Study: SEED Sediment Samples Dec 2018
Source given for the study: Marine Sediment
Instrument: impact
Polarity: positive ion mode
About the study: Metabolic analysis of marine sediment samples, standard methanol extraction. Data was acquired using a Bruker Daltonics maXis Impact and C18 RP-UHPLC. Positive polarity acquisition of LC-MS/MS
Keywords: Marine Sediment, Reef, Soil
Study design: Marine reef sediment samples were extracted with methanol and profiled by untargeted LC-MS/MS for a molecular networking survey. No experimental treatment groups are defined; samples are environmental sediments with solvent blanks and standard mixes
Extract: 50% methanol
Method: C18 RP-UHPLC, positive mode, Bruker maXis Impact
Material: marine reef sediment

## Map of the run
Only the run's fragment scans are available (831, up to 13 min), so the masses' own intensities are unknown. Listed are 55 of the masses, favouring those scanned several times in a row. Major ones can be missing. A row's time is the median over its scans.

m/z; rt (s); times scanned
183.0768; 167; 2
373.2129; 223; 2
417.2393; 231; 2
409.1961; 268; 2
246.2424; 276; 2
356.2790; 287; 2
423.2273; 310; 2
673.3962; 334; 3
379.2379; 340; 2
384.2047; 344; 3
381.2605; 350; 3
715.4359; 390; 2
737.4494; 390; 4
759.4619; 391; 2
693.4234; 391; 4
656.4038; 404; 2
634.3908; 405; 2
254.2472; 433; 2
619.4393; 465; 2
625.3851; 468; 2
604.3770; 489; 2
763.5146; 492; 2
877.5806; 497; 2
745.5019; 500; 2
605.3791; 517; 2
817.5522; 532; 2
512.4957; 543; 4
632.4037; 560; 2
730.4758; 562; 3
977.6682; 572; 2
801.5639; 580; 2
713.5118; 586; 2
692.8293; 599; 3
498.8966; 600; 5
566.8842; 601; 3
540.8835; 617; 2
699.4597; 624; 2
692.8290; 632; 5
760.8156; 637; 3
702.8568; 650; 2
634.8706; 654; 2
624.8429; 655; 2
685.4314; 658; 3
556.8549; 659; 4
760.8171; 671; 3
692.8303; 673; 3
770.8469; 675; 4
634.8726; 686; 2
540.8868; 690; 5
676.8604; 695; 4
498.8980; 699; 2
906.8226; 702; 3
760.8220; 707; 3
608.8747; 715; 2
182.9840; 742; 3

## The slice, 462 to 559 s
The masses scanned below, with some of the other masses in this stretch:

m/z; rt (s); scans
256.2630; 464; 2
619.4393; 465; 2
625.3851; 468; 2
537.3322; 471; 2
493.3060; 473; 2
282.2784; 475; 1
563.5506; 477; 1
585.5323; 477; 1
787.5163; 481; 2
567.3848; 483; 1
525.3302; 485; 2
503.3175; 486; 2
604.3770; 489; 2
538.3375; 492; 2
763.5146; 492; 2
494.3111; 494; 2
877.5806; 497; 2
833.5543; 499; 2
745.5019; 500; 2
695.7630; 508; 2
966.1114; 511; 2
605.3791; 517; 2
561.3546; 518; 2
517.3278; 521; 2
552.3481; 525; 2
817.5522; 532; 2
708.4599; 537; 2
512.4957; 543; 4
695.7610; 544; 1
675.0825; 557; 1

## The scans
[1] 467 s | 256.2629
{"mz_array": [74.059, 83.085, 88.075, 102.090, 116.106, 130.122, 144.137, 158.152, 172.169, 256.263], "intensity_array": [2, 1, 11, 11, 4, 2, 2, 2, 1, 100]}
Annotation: The ion is C16H34NO+. This scan alone may not settle the call.

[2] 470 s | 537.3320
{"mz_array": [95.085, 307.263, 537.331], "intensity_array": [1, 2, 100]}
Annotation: Ion formula probably C32H45N2O5+. (p = 0.54).
Assigned peaks: 95.085 = C7H11+; 307.263 = C20H35O2+; 537.331 = C32H45N2O5+ (precursor)

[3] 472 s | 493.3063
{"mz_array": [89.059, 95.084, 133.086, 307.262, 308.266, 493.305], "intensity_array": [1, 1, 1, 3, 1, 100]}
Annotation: Ion formula probably C30H41N2O4+. This scan alone may not settle the call. (p = 0.76).
Assigned peaks: 307.262 = C20H35O2+; 493.305 = C30H41N2O4+ (precursor)

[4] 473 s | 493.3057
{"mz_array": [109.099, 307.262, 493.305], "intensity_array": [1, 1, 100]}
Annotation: Ion formula probably C30H41N2O4+. This scan alone may not settle the call. (p = 0.76).
Assigned peaks: 307.262 = C20H35O2+; 493.305 = C30H41N2O4+ (precursor)

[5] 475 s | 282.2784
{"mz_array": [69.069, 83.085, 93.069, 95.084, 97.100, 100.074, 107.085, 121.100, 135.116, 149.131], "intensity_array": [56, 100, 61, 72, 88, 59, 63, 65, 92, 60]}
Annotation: C18H36NO+; most likely C18H35NO as [M+H]+. No structure assigned. This scan alone may not settle the call. (p = 0.91).
Assigned peaks: 69.069 = C5H9+; 83.085 = C6H11+; 93.069 = C7H9+; 97.100 = C7H13+; 107.085 = C8H11+

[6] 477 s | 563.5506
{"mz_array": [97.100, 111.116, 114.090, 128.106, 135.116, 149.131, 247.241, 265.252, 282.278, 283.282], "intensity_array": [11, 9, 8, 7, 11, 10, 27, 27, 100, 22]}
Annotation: Appears at about the same time as scan 5, and together they fit one molecule, C18H35NO, as [M+H]+ there and [2M+H]+ here. So this ion is probably C36H71N2O2+.
Assigned peaks: 97.100 = C7H13+; 111.116 = C8H15+; 135.116 = C10H15+; 149.131 = C11H17+; 247.241 = C18H31+; 265.252 = C18H33O+; 282.278 = C18H36NO+

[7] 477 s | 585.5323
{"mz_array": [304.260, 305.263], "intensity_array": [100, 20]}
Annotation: Comes out with scan 5, and the two masses fit one molecule, C18H35NO, as [M+H]+ there and [2M+Na]+ here. So this ion is probably C36H70N2NaO2+.
Assigned peaks: 304.260 = C18H35NNaO+

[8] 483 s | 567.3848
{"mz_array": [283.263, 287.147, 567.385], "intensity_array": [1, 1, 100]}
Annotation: C30H56NaO8+; most likely C30H56O8 as [M+Na]+. No structure assigned. This scan alone may not settle the call. (p = 0.72).
Assigned peaks: 283.263 = C18H35O2+; 287.147 = C12H24NaO6+; 567.385 = C30H56NaO8+ (precursor)
Structure candidates for C30H56O8 [M+Na]+, most likely first: CCCCCC=CCC=CCCCCCCCC(=O)OCCOCCOCCOCCOCCOCCO (33%); C=C(C)C(=O)OCCOCCOCCOCCOCCOC(=O)CCCCCCCCCCCCCCC (5%); something else (62%)

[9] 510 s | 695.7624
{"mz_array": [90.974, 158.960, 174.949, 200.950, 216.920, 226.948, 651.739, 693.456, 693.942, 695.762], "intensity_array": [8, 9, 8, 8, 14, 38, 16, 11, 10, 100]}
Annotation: Reads as inorganic or metal-containing ion. (p = 0.80)

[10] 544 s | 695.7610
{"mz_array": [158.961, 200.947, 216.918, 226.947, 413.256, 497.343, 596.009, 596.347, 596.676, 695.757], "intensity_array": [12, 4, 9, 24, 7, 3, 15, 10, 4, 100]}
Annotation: Reads as inorganic or metal-containing ion. (p = 0.80)

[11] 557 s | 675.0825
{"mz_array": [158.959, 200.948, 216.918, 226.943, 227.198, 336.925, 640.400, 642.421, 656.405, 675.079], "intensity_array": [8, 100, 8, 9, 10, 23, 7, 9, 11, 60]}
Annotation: Reads as inorganic or metal-containing ion. (p = 0.80)

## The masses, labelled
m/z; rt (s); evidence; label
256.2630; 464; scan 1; probably C16H34NO+
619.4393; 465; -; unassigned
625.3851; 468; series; likely a PEG-type polymer or detergent, in a series 44.026 Da apart in neutral mass
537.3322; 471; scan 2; tentatively C32H45N2O5+
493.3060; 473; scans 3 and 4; tentatively C30H41N2O4+
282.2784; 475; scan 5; probably C18H35NO [M+H]+
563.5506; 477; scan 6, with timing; probably [2M+H]+ of the molecule that gives 282.2784 (C18H35NO)
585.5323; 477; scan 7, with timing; probably [2M+Na]+ of the molecule that gives 282.2784 (C18H35NO)
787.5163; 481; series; likely a PEG-type polymer or detergent, in a series 44.026 Da apart in neutral mass
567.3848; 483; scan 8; probably C30H56O8 [M+Na]+
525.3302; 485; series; likely a PEG-type polymer or detergent, in a series 44.026 Da apart in neutral mass
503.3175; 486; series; likely a PEG-type polymer or detergent, in a series 44.026 Da apart in neutral mass
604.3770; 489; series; likely a PEG-type polymer or detergent, in a series 44.026 Da apart in neutral mass
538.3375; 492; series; likely a PEG-type polymer or detergent, in a series 44.026 Da apart in neutral mass
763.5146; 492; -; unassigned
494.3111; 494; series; likely a PEG-type polymer or detergent, in a series 44.026 Da apart in neutral mass
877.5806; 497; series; likely a PEG-type polymer or detergent, in a series 44.026 Da apart in neutral mass
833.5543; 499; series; likely a PEG-type polymer or detergent, in a series 44.026 Da apart in neutral mass
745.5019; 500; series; likely a PEG-type polymer or detergent, in a series 44.026 Da apart in neutral mass
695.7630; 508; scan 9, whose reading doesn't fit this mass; unassigned
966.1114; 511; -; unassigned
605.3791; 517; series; likely a PEG-type polymer or detergent, in a series 44.026 Da apart in neutral mass
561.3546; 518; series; likely a PEG-type polymer or detergent, in a series 44.026 Da apart in neutral mass
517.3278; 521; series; likely a PEG-type polymer or detergent, in a series 44.026 Da apart in neutral mass
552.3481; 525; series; likely a PEG-type polymer or detergent, in a series 44.026 Da apart in neutral mass
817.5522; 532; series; likely a PEG-type polymer or detergent, in a series 44.026 Da apart in neutral mass
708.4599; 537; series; likely a PEG-type polymer or detergent, in a series 44.026 Da apart in neutral mass
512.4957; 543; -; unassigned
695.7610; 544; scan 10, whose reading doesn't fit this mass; unassigned
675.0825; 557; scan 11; probably an inorganic or metal-containing ion

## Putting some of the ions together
- At 475 s, 3 masses probably come from one molecule, C18H35NO: 282.2784 [M+H]+, 563.5506 [2M+H]+ and 585.5323 [2M+Na]+.